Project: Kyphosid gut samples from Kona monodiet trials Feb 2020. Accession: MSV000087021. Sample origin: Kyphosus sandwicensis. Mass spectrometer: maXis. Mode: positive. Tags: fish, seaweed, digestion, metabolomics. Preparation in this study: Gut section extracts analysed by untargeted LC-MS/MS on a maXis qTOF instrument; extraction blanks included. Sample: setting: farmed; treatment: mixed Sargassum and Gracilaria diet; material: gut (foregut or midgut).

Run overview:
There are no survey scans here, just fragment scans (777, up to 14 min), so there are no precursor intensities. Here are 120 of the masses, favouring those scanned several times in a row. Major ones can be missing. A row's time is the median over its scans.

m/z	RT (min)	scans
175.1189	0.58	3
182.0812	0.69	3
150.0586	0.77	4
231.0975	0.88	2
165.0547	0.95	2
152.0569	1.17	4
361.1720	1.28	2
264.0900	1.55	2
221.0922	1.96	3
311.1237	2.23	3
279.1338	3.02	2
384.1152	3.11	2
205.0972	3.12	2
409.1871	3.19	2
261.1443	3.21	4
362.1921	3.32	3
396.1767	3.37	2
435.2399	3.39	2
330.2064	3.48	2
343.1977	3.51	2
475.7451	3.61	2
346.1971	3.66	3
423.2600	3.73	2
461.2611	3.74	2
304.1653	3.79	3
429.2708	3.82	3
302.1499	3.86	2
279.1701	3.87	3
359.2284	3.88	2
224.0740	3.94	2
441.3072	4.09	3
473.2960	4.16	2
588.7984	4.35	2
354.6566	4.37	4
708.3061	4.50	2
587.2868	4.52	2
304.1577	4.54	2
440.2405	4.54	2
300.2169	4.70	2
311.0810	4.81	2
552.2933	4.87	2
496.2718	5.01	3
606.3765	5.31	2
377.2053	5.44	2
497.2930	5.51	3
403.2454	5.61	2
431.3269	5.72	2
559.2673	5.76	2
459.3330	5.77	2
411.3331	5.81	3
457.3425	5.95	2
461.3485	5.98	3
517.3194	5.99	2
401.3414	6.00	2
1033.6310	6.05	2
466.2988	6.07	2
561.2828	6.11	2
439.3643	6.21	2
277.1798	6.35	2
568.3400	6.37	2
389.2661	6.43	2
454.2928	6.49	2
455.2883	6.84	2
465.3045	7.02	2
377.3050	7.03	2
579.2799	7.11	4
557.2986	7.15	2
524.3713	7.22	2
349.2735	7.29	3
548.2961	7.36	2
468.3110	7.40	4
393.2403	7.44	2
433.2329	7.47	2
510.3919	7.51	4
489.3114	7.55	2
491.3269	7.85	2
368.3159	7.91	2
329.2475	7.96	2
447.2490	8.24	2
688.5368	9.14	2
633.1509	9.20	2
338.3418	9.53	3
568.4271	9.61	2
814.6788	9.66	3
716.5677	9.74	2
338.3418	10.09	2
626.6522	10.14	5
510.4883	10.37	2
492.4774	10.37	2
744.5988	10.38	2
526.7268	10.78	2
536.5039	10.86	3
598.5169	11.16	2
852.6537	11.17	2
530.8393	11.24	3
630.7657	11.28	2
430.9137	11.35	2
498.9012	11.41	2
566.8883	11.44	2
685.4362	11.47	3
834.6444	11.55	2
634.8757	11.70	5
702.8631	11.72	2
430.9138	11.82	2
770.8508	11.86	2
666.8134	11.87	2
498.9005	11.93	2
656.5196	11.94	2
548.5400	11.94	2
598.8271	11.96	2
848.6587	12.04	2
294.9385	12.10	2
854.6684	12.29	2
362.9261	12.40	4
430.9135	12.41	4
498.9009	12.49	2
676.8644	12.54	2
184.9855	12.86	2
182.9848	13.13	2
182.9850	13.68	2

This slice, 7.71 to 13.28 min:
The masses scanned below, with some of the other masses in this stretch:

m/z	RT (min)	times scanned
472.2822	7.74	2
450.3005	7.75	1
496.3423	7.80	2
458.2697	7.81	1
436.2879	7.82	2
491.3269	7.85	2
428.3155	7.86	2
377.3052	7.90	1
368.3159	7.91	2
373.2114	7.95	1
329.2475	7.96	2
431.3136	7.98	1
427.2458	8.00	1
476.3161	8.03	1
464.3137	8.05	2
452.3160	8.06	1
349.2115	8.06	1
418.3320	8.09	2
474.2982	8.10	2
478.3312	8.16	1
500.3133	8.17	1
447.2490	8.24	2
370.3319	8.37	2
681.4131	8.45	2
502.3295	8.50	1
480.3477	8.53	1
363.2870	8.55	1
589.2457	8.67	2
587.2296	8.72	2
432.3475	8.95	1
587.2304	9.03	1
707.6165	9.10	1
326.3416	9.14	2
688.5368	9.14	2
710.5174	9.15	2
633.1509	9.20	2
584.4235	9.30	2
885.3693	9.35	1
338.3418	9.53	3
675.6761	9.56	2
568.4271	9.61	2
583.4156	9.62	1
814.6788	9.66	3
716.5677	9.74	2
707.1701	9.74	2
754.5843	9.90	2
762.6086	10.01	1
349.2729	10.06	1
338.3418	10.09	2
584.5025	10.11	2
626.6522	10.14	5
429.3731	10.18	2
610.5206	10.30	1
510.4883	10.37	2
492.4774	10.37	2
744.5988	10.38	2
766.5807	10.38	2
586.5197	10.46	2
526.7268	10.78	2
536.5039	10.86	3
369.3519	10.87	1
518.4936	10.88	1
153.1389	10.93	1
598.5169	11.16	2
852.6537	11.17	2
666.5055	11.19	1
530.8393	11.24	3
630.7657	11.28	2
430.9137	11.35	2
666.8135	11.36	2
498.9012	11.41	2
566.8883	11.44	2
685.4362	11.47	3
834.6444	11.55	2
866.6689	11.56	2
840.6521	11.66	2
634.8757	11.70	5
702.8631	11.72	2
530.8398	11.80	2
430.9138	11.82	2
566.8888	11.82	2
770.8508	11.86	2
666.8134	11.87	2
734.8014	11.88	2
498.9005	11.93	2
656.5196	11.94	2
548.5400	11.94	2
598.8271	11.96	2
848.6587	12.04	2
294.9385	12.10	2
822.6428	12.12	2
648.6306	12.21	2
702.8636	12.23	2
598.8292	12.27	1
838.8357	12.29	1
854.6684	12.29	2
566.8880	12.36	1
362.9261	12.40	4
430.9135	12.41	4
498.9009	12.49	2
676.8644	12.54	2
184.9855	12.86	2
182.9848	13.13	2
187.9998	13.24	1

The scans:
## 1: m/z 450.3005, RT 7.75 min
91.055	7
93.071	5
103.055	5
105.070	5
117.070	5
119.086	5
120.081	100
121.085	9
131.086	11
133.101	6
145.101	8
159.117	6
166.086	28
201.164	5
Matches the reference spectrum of FA 20:5 amide of phenylalanine: C29H39NO3, ion [M+H]+. (N-acyl amide).
Assigned peaks:
  91.055 C7H7+
  93.071 C7H9+
  103.055 C8H7+
  105.070 C8H9+
  117.070 C9H9+
  119.086 C9H11+
  120.081 C8H10N+
  131.086 C10H11+
  133.101 C10H13+
  145.101 C11H13+
  159.117 C12H15+
  166.086 C9H12NO2+
  201.164 C15H21+

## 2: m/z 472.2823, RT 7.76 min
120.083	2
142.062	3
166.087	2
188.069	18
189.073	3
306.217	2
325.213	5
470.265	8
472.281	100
Appears at about the same time as scan 1, and together they fit one molecule, C29H39NO3, as [M+H]+ there and [M+Na]+ here. A weak lead: FA 20:5 amide of phenylalanine, C29H39NO3, [M+Na]+. This ion alone may not settle the call. (p = 0.64).
Assigned peaks:
  142.062 C8H9NNa+
  166.087 C9H12NO2+
  188.069 C9H11NNaO2+
  472.281 C29H39NNaO3+ precursor

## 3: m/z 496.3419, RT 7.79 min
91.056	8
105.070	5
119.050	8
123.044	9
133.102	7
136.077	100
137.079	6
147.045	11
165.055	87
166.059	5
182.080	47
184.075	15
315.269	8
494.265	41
Likely formula C31H45NO4 ([M+H]+, ion C31H46NO4+). (p = 0.99). Likely class: Carboxylic acids and derivatives.
Assigned peaks:
  105.070 C8H9+
  119.050 C8H7O+
  123.044 C7H7O2+
  133.102 C10H13+
  136.077 C8H10NO+
  147.045 C9H7O2+
  165.055 C9H9O3+
  315.269 C22H35O+

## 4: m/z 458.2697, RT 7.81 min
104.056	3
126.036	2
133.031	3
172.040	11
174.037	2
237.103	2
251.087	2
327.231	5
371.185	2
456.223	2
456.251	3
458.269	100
Ion formula C25H41NNaO3S+; adduct and structure open. (p = 0.97). Likely class: Carboxylic acids and derivatives.
Assigned peaks:
  126.036 C4H9NNaS+
  133.031 C5H9O2S+
  174.037 C10H8NS+
  327.231 C20H32NaO2+
  458.269 C25H41NNaO3S+ precursor

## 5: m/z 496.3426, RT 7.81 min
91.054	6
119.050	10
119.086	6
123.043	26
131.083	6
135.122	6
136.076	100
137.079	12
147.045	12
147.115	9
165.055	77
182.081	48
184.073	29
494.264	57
Small ions: 136.076 C8H10NO+, 119.086 C9H11+, 91.054 C7H7+.

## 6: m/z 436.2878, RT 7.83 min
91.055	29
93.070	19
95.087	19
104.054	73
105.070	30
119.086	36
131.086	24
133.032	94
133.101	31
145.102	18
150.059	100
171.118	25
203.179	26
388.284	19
Likely formula C25H41NO3S ([M+H]+, ion C25H42NO3S+). (p = 0.98). Likely class: Carboxylic acids and derivatives.
Assigned peaks:
  91.055 C7H7+
  93.070 C7H9+
  95.087 C7H11+
  104.054 C4H10NS+
  105.070 C8H9+
  119.086 C9H11+
  131.086 C10H11+
  133.032 C5H9O2S+
  133.101 C10H13+
  145.102 C11H13+
  150.059 C5H12NO2S+
  203.179 C15H23+

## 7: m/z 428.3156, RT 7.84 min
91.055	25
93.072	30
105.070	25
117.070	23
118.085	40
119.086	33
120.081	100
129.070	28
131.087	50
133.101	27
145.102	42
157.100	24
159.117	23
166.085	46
Ion formula C27H42NO3+; adduct and structure open. (p = 1.00).
Assigned peaks:
  91.055 C7H7+
  105.070 C8H9+
  117.070 C9H9+
  119.086 C9H11+
  120.081 C8H10N+
  129.070 C10H9+
  131.087 C10H11+
  133.101 C10H13+
  145.102 C11H13+
  159.117 C12H15+

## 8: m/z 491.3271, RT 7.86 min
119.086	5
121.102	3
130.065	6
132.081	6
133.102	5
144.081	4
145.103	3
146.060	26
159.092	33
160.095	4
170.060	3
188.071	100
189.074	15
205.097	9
A weak lead: FA 20:4 amide of tryptophan, C31H42N2O3, [M+H]+. (p = 0.57).
Assigned peaks:
  119.086 C9H11+
  130.065 C9H8N+
  132.081 C9H10N+
  133.102 C10H13+
  146.060 C9H8NO+
  159.092 C10H11N2+
  188.071 C11H10NO2+
  205.097 C11H13N2O2+

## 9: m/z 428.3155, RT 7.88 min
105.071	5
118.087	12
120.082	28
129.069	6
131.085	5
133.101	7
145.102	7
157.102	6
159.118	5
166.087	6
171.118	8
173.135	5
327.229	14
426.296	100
Ion formula C27H42NO3+; adduct and structure open. A better scan would help confirm this.

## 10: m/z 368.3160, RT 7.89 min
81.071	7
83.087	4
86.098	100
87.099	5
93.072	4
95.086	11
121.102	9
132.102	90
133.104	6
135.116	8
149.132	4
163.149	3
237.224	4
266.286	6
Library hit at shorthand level: FA 16:1 amide of leucine | C22H41NO3 | [M+H]+. Double-bond position and branching are not determined. Belongs to N-acyl amide.
Assigned peaks:
  81.071 C6H9+
  95.086 C7H11+
  121.102 C9H13+
  132.102 C6H14NO2+
  163.149 C12H19+

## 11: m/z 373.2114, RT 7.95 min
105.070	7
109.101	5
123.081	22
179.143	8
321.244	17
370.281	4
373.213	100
Small ions: 123.081 C8H11O+, 109.101 C8H13+, 105.070 C8H9+.

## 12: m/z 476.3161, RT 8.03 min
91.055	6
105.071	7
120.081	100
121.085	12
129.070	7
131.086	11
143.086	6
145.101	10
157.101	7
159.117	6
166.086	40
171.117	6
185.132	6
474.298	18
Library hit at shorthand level: FA 22:6 amide of phenylalanine | C31H41NO3 | [M+H]+. The chain is known only by its carbons and double bonds. (N-acyl amide).
Assigned peaks:
  91.055 C7H7+
  105.071 C8H9+
  120.081 C8H10N+
  129.070 C10H9+
  131.086 C10H11+
  143.086 C11H11+
  145.101 C11H13+
  157.101 C12H13+
  159.117 C12H15+
  166.086 C9H12NO2+
  171.117 C13H15+
  185.132 C14H17+

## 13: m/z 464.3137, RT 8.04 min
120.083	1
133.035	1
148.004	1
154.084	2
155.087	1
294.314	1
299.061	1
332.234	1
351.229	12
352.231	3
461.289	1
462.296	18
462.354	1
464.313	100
Best ion formula, uncertain: C28H43NNaO3+. This ion alone may not settle the call.

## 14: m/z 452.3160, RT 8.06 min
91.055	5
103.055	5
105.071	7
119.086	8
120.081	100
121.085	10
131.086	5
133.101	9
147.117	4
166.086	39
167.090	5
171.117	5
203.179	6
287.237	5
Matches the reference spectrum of FA 20:4 amide of phenylalanine: C29H41NO3, ion [M+H]+. Double-bond position and branching are not determined. (N-acyl amide).
Assigned peaks:
  91.055 C7H7+
  103.055 C8H7+
  105.071 C8H9+
  119.086 C9H11+
  120.081 C8H10N+
  131.086 C10H11+
  133.101 C10H13+
  147.117 C11H15+
  166.086 C9H12NO2+
  171.117 C13H15+
  203.179 C15H23+
  287.237 C20H31O+

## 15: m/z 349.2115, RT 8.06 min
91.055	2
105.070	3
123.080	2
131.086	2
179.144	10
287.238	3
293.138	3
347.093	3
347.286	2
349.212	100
Small ions: 131.086 C10H11+, 123.080 C8H11O+, 105.070 C8H9+, 91.055 C7H7+.

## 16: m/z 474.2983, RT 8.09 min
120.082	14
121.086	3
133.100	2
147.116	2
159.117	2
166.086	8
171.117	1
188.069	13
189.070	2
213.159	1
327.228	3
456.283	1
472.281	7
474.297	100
Appears at about the same time as scan 14, and the two masses fit one molecule, C29H41NO3, as [M+H]+ there and [M+Na]+ here. A weak lead: FA 20:4 amide of phenylalanine, C29H41NO3, [M+Na]+. (p = 0.69).
Assigned peaks:
  120.082 C8H10N+
  147.116 C11H15+
  159.117 C12H15+
  171.117 C13H15+
  188.069 C9H11NNaO2+
  474.297 C29H41NNaO3+ precursor

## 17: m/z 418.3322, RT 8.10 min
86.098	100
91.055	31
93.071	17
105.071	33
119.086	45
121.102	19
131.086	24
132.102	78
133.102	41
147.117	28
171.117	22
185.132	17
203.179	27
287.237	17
Likely formula C26H43NO3 ([M+H]+, ion C26H44NO3+). (p = 0.94). Likely class: Carboxylic acids and derivatives.
Assigned peaks:
  91.055 C7H7+
  93.071 C7H9+
  105.071 C8H9+
  119.086 C9H11+
  121.102 C9H13+
  131.086 C10H11+
  132.102 C6H14NO2+
  133.102 C10H13+
  147.117 C11H15+
  171.117 C13H15+
  185.132 C14H17+
  287.237 C20H31O+

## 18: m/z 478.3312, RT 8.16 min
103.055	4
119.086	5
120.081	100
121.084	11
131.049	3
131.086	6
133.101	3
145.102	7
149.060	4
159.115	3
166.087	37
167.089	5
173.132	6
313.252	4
[M+H]+ of FA 22:5 amide of phenylalanine, C31H43NO3; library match, given at the level the spectrum supports. Class: N-acyl amide.
Assigned peaks:
  103.055 C8H7+
  119.086 C9H11+
  120.081 C8H10N+
  131.049 C9H7O+
  131.086 C10H11+
  133.101 C10H13+
  145.102 C11H13+
  149.060 C9H9O2+
  166.087 C9H12NO2+
  173.132 C13H17+

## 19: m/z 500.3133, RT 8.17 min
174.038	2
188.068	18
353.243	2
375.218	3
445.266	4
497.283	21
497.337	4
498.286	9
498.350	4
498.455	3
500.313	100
Elutes with scan 18, and the two masses fit one molecule, C31H43NO3, as [M+H]+ there and [M+Na]+ here. The ion is then C31H43NNaO3+.

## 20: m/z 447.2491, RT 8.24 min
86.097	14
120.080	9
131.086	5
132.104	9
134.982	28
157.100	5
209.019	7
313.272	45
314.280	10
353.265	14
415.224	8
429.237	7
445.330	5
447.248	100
Neutral losses: CH4O to 415.224. Small ions: 120.080 C8H10N+.

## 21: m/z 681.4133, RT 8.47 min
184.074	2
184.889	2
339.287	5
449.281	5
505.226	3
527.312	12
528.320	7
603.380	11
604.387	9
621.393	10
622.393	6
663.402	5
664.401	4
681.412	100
Ion formula C42H58NaO6+; adduct and structure open.

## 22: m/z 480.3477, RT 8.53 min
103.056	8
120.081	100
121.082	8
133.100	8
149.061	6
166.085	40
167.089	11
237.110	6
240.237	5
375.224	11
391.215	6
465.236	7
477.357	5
Likely formula C31H45NO3 ([M+H]+, ion C31H46NO3+). A better scan would help confirm this. (p = 0.77).
Assigned peaks:
  120.081 C8H10N+
  149.061 C9H9O2+

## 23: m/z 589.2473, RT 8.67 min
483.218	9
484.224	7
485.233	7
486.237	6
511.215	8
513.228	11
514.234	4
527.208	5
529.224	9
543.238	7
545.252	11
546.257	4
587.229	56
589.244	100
Best ion formula, uncertain: C35H33N4O5+.

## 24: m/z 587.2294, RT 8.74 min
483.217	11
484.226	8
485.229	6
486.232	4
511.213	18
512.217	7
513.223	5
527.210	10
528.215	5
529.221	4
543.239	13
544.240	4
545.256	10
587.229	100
Neutral losses: CO2 to 543.239, C2H4O2 to 527.210.

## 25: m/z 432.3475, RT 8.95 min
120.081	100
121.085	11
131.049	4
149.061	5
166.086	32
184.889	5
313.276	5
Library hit: CCCCCCCCCCCCCCCCCC(=O)NC(Cc1ccccc1)C(=O)O; C27H45NO3; [M+H]+. The spectrum does not place double bonds or branches.
Assigned peaks:
  120.081 C8H10N+
  131.049 C9H7O+
  149.061 C9H9O2+
  166.086 C9H12NO2+

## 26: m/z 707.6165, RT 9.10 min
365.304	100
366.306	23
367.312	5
Ion formula C42H84NaO6+; adduct and structure open. (p = 0.98).
Assigned peaks:
  365.304 C21H42NaO3+

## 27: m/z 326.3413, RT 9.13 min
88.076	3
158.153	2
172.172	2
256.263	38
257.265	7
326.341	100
[M+H]+ of C21H43NO; probably amylamine-C16:0, CCCCCCCCCCCCCCCC(=O)NCCCCC or a near isomer. A better scan would help confirm this. (p = 0.74).
Assigned peaks:
  88.076 C4H10NO+
  158.153 C9H20NO+
  256.263 C16H34NO+ loss of C5H10
  326.341 C21H44NO+ precursor
Possible structures for C21H43NO [M+H]+ (probability):
  0.19 amylamine-C16:0, CCCCCCCCCCCCCCCC(=O)NCCCCC
  0.03 N-pentan-3-ylhexadecanamide, CCCCCCCCCCCCCCCC(=O)NC(CC)CC
  0.78 something else

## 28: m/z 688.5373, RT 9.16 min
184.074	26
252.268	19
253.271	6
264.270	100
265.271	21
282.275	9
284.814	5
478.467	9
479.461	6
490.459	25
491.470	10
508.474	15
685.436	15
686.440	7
A weak lead: HexCer 32:1;O3, C38H73NO9, [M+H]+. A better scan would help confirm this. (p = 0.64).
Assigned peaks:
  264.270 C18H34N+
  479.461 C35H59+
  508.474 C32H62NO3+

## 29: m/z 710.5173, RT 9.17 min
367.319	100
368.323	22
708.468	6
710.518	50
Comes out with scan 28, and the two masses fit one molecule, C38H73NO9, as [M+H]+ there and [M+Na]+ here. A weak lead: HexCer 32:1;O3, C38H73NO9, [M+Na]+. This ion alone may not settle the call. (p = 0.63).
Assigned peaks:
  367.319 C21H44NaO3+
  710.518 C38H73NNaO9+ precursor

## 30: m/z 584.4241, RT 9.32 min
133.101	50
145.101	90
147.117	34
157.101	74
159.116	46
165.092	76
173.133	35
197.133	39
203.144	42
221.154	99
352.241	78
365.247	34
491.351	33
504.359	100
Small ions: 173.133 C13H17+, 165.092 C10H13O2+, 157.101 C12H13+, 147.117 C11H15+, 145.101 C11H13+, 133.101 C10H13+.

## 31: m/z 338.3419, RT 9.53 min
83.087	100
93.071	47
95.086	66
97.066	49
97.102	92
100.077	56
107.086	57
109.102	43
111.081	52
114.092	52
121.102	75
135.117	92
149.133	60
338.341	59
Ion formula C22H44NO+; adduct and structure open. (p = 1.00). Likely class: Fatty Acyls.
Assigned peaks:
  95.086 C7H11+
  97.102 C7H13+
  100.077 C5H10NO+
  107.086 C8H11+
  109.102 C8H13+
  111.081 C7H11O+
  114.092 C6H12NO+
  121.102 C9H13+
  135.117 C10H15+
  149.133 C11H17+
  338.341 C22H44NO+ precursor

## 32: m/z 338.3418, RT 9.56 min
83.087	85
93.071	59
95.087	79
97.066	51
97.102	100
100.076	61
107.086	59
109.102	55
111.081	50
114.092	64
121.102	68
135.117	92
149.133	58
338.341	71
Likely formula C22H43NO ([M+H]+, ion C22H44NO+). (p = 0.97). Likely class: Fatty Acyls.
Assigned peaks:
  93.071 C7H9+
  97.066 C6H9O+
  97.102 C7H13+
  100.076 C5H10NO+
  107.086 C8H11+
  109.102 C8H13+
  111.081 C7H11O+
  114.092 C6H12NO+
  121.102 C9H13+
  135.117 C10H15+
  149.133 C11H17+
  338.341 C22H44NO+ precursor

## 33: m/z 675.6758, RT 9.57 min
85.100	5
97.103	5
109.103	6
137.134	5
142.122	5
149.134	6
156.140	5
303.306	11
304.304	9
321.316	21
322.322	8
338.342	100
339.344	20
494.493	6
Elutes with scan 32, and the two masses fit one molecule, C22H43NO, as [M+H]+ there and [2M+H]+ here. A weak lead: FA 22:1 amide, C22H43NO, [2M+H]+. This ion alone may not settle the call. (p = 0.85).
Assigned peaks:
  137.134 C10H17+
  156.140 C9H18NO+
  303.306 C22H39+
  321.316 C22H41O+
  338.342 C22H44NO+
  494.493 C32H64NO2+

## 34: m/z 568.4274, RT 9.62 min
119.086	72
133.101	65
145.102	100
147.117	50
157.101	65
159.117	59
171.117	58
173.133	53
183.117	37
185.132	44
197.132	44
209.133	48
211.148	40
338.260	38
Small ions: 173.133 C13H17+, 171.117 C13H15+, 159.117 C12H15+, 157.101 C12H13+, 147.117 C11H15+, 145.102 C11H13+, 133.101 C10H13+, 119.086 C9H11+.

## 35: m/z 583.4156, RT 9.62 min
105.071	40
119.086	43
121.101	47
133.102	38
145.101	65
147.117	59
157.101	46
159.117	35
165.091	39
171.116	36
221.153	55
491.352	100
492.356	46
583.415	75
Likely formula C40H54O3 ([M+H]+, ion C40H55O3+). (p = 0.93). Likely class: Prenol lipids.
Assigned peaks:
  119.086 C9H11+
  121.101 C9H13+
  133.102 C10H13+
  145.101 C11H13+
  147.117 C11H15+
  157.101 C12H13+
  159.117 C12H15+
  165.091 C10H13O2+
  171.116 C13H15+
  491.352 C33H47O3+ loss of C7H8
  583.415 C40H55O3+ precursor
Possible structures for C40H54O3 [M+H]+ (probability):
  0.14 Cyclodiadinoxanthin, CC(C#CC1=C(C)CC(O)CC1(C)C)=CC=CC(C)=CC=CC=C(C)C=CC=C(C)C=CC12OC(CC1(C)C)CC2(C)O
  0.10 7,8-Didehydrodeepoxysalmoxanthin/ Gobiusxanthin, CC(C#CC1=C(C)CC(O)CC1(C)C)=CC=CC(C)=CC=CC=C(C)C=CC=C(C)C=CC1(O)C(C)=CC(O)CC1(C)C
  0.06 fritschiellaxanthin, CC(C=CC=C(C)C=CC1=C(C)C(=O)C(O)CC1(C)C)=CC=CC=C(C)C=CC=C(C)C=CC1C(C)=CC(O)CC1(C)C
  0.70 something else

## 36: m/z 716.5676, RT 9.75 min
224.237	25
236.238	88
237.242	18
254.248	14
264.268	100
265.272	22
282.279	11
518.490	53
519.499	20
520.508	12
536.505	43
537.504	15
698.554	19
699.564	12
Likely formula C40H77NO9 ([M+H]+, ion C40H78NO9+). (p = 0.99). Likely class: Sphingolipids.
Assigned peaks:
  224.237 C15H30N+
  236.238 C16H30N+
  254.248 C16H32NO+
  264.268 C18H34N+
  282.279 C18H36NO+
  536.505 C34H66NO3+
  537.504 C38H65O+

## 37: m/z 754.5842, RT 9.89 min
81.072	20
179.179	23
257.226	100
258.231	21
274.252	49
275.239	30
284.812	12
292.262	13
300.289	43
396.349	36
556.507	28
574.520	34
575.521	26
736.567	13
Likely formula C43H79NO9 ([M+H]+, ion C43H80NO9+). (p = 0.97). Likely class: Sphingolipids.
Assigned peaks:
  179.179 C13H23+
  257.226 C19H29+
  300.289 C18H38NO2+
  396.349 C24H46NO3+
  574.520 C37H68NO3+
  575.521 C41H67O+

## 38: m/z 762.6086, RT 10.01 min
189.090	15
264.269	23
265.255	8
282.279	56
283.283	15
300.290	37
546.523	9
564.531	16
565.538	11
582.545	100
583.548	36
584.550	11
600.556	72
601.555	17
Likely formula C42H83NO10 ([M+H]+, ion C42H84NO10+). (p = 0.99). Likely class: Sphingolipids.
Assigned peaks:
  264.269 C18H34N+
  282.279 C18H36NO+
  300.290 C18H38NO2+
  582.545 C36H72NO4+
  600.556 C36H74NO5+
  601.555 C40H73O3+

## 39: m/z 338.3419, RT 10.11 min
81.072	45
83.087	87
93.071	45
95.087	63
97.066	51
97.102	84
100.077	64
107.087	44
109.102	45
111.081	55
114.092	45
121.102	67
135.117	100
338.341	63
Likely formula C22H43NO ([M+H]+, ion C22H44NO+). (p = 0.97).
Assigned peaks:
  93.071 C7H9+
  95.087 C7H11+
  97.066 C6H9O+
  100.077 C5H10NO+
  107.087 C8H11+
  109.102 C8H13+
  111.081 C7H11O+
  114.092 C6H12NO+
  121.102 C9H13+
  135.117 C10H15+
  338.341 C22H44NO+ precursor

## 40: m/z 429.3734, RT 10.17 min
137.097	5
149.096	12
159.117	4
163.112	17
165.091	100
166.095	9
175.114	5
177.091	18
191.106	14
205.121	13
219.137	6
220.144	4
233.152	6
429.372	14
Likely formula C29H48O2 ([M+H]+, ion C29H49O2+). (p = 0.72). Likely class: Prenol lipids.
Assigned peaks:
  137.097 C9H13O+
  149.096 C10H13O+
  159.117 C12H15+
  163.112 C11H15O+
  165.091 C10H13O2+
  177.091 C11H13O2+
  191.106 C12H15O2+
  429.372 C29H49O2+ precursor

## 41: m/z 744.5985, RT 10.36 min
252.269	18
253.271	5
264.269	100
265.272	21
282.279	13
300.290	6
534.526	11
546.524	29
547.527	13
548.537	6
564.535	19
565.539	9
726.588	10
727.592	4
A weak lead: HexCer 36:1;O3, C42H81NO9, [M+H]+. (p = 0.60).
Assigned peaks:
  252.269 C17H34N+
  264.269 C18H34N+
  282.279 C18H36NO+
  300.290 C18H38NO2+
  534.526 C35H68NO2+
  546.524 C36H68NO2+
  564.535 C36H70NO3+
  726.588 C42H80NO8+ loss of H2O

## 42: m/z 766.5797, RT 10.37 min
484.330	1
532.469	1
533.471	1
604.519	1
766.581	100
Appears at about the same time as scan 41, and the two masses fit one molecule, C42H81NO9, as [M+H]+ there and [M+Na]+ here. A weak lead: HexCer 36:1;O3, C42H81NO9, [M+Na]+. (p = 0.53).
Assigned peaks:
  532.469 C32H63NNaO3+
  766.581 C42H81NNaO9+ precursor

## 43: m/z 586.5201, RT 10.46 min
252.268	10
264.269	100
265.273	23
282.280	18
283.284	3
Likely formula C38H67NO3 ([M+H]+, ion C38H68NO3+). (p = 0.99). Likely class: Sphingolipids.
Assigned peaks:
  264.269 C18H34N+
  282.280 C18H36NO+

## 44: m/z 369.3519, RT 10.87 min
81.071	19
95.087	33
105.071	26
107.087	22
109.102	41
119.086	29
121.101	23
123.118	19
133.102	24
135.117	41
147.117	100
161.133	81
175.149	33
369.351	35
Ion formula C27H45+; adduct and structure open. (p = 1.00). Likely class: Steroids and steroid derivatives.
Assigned peaks:
  105.071 C8H9+
  109.102 C8H13+
  119.086 C9H11+
  121.101 C9H13+
  123.118 C9H15+
  133.102 C10H13+
  135.117 C10H15+
  147.117 C11H15+
  161.133 C12H17+
  175.149 C13H19+
  369.351 C27H45+ precursor

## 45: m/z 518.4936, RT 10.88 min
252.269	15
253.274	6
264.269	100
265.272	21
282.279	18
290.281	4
Fragments are those of a ceramide. Mass fits Cer 18:1;O2/16:1, C34H65NO3, as [M+H-H2O]+. Double-bond positions are not determined.
Assigned peaks:
  252.269 C17H34N+
  264.269 C18H34N+
  282.279 C18H36NO+

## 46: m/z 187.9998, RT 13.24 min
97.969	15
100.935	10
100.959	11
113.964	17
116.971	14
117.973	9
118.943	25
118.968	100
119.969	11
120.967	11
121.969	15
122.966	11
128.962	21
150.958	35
Likely inorganic or metal-containing ion. (p = 0.80)

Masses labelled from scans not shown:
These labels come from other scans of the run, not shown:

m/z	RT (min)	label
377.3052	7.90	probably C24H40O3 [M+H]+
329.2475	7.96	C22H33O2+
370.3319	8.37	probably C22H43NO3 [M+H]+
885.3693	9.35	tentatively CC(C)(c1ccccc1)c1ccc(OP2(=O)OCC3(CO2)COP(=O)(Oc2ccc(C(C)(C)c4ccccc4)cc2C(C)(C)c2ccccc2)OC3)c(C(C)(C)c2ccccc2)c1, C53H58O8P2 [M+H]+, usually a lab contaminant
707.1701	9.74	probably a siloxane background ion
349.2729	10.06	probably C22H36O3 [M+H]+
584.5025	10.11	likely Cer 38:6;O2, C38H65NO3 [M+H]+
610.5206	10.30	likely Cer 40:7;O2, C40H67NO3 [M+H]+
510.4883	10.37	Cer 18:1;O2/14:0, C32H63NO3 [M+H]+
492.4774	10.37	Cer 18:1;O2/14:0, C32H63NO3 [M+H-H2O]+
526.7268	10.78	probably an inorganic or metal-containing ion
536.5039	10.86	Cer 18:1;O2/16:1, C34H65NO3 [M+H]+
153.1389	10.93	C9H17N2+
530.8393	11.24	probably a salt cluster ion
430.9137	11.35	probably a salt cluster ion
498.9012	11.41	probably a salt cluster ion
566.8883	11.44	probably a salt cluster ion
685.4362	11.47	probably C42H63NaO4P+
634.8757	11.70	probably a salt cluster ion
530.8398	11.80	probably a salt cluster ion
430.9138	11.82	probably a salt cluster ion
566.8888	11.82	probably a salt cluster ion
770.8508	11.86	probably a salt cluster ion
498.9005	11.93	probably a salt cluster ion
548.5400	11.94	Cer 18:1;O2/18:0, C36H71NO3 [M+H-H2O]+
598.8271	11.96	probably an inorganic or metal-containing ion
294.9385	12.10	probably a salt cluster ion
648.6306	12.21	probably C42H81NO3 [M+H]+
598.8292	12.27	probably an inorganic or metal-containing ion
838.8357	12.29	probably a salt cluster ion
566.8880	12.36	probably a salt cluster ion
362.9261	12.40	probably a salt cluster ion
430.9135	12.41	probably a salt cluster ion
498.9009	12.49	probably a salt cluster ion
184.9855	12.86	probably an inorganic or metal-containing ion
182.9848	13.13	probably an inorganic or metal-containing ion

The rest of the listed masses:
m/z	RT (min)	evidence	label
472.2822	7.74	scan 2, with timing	probably [M+Na]+ of the molecule that gives 450.3005 (putatively FA 20:5 amide of phenylalanine)
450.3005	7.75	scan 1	putatively FA 20:5 amide of phenylalanine, C29H39NO3 [M+H]+
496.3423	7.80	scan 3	probably C31H45NO4 [M+H]+
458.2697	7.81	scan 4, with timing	probably [M+Na]+ of the molecule that gives 436.2879 (C25H41NO3S)
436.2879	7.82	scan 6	probably C25H41NO3S [M+H]+
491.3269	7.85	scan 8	tentatively FA 20:4 amide of tryptophan, C31H42N2O3 [M+H]+
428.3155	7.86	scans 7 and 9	C27H42NO3+
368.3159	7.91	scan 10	putatively FA 16:1 amide of leucine, C22H41NO3 [M+H]+
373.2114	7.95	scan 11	unknown
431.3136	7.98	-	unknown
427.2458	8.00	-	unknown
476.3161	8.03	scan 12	putatively FA 22:6 amide of phenylalanine, C31H41NO3 [M+H]+
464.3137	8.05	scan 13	tentatively C28H43NNaO3+
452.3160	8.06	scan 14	putatively FA 20:4 amide of phenylalanine, C29H41NO3 [M+H]+
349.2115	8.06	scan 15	unknown
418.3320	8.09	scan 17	probably C26H43NO3 [M+H]+
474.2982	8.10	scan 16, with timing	probably [M+Na]+ of the molecule that gives 452.3160 (putatively FA 20:4 amide of phenylalanine)
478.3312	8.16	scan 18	putatively FA 22:5 amide of phenylalanine, C31H43NO3 [M+H]+
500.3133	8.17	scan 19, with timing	probably [M+Na]+ of the molecule that gives 478.3312 (putatively FA 22:5 amide of phenylalanine)
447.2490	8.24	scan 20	unknown
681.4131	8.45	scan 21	probably C42H58NaO6+
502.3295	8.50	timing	probably [M+Na]+ of the molecule that gives 480.3477 (C31H45NO3)
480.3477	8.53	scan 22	probably C31H45NO3 [M+H]+
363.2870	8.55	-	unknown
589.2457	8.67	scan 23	tentatively C35H33N4O5+
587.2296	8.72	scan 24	unknown
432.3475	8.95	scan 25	putatively CCCCCCCCCCCCCCCCCC(=O)NC(Cc1ccccc1)C(=O)O or an isomer, C27H45NO3 [M+H]+
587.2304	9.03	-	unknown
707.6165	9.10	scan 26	C42H84NaO6+
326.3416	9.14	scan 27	likely amylamine-C16:0 or an isomer, C21H43NO [M+H]+, usually a lab contaminant
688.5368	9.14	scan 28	tentatively HexCer 32:1;O3, C38H73NO9 [M+H]+
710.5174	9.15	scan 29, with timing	probably [M+Na]+ of the molecule that gives 688.5368 (tentatively HexCer 32:1;O3)
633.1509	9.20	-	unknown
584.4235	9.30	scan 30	unknown
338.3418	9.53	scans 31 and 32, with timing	probably [M+H]+ of the molecule that gives 675.6761 (tentatively FA 22:1 amide), usually a lab contaminant
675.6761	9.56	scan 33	tentatively FA 22:1 amide, C22H43NO [2M+H]+, usually a lab contaminant
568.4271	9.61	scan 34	unknown
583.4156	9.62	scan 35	probably C40H54O3 [M+H]+
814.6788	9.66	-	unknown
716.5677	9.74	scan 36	probably C40H77NO9 [M+H]+
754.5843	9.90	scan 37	probably C43H79NO9 [M+H]+
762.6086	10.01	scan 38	probably C42H83NO10 [M+H]+
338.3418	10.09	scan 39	probably C22H43NO [M+H]+
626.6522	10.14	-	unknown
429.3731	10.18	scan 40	probably C29H48O2 [M+H]+
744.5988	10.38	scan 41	tentatively HexCer 36:1;O3, C42H81NO9 [M+H]+
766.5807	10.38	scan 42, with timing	probably [M+Na]+ of the molecule that gives 744.5988 (tentatively HexCer 36:1;O3)
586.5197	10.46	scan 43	probably C38H67NO3 [M+H]+
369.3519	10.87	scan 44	C27H45+
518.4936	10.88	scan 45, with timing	probably [M+H-H2O]+ of the molecule that gives 536.5039 (Cer 18:1;O2/16:1)
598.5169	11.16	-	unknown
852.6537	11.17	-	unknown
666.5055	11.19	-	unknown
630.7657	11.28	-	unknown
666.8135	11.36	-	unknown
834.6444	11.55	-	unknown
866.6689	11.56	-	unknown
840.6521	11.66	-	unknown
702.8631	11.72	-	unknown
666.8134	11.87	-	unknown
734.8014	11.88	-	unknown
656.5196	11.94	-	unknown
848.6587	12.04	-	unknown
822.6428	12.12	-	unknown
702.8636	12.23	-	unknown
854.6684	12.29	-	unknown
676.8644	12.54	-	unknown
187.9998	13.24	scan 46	probably an inorganic or metal-containing ion

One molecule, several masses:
- At 7.75 min, 2 masses probably come from one molecule, putatively FA 20:5 amide of phenylalanine (C29H39NO3): 450.3005 [M+H]+ and 472.2822 [M+Na]+.
- At 7.82 min, 2 masses probably come from one molecule, C25H41NO3S: 436.2879 [M+H]+ and 458.2697 [M+Na]+.
- At 8.06 min, 2 masses probably come from one molecule, putatively FA 20:4 amide of phenylalanine (C29H41NO3): 452.3160 [M+H]+ and 474.2982 [M+Na]+.
- At 8.16 min, 2 masses probably come from one molecule, putatively FA 22:5 amide of phenylalanine (C31H43NO3): 478.3312 [M+H]+ and 500.3133 [M+Na]+.
- At 8.53 min, 2 masses probably come from one molecule, C31H45NO3: 480.3477 [M+H]+ and 502.3295 [M+Na]+.
- At 9.14 min, 2 masses probably come from one molecule, tentatively HexCer 32:1;O3 (C38H73NO9): 688.5368 [M+H]+ and 710.5174 [M+Na]+.
- At 9.56 min, 2 masses probably come from one molecule, tentatively FA 22:1 amide (C22H43NO), usually a lab contaminant: 675.6761 [2M+H]+ and 338.3418 [M+H]+.
- At 10.38 min, 2 masses probably come from one molecule, tentatively HexCer 36:1;O3 (C42H81NO9): 744.5988 [M+H]+ and 766.5807 [M+Na]+.
- At 10.86 min, 2 masses probably come from one molecule, Cer 18:1;O2/16:1 (C34H65NO3): 536.5039 [M+H]+ and 518.4936 [M+H-H2O]+.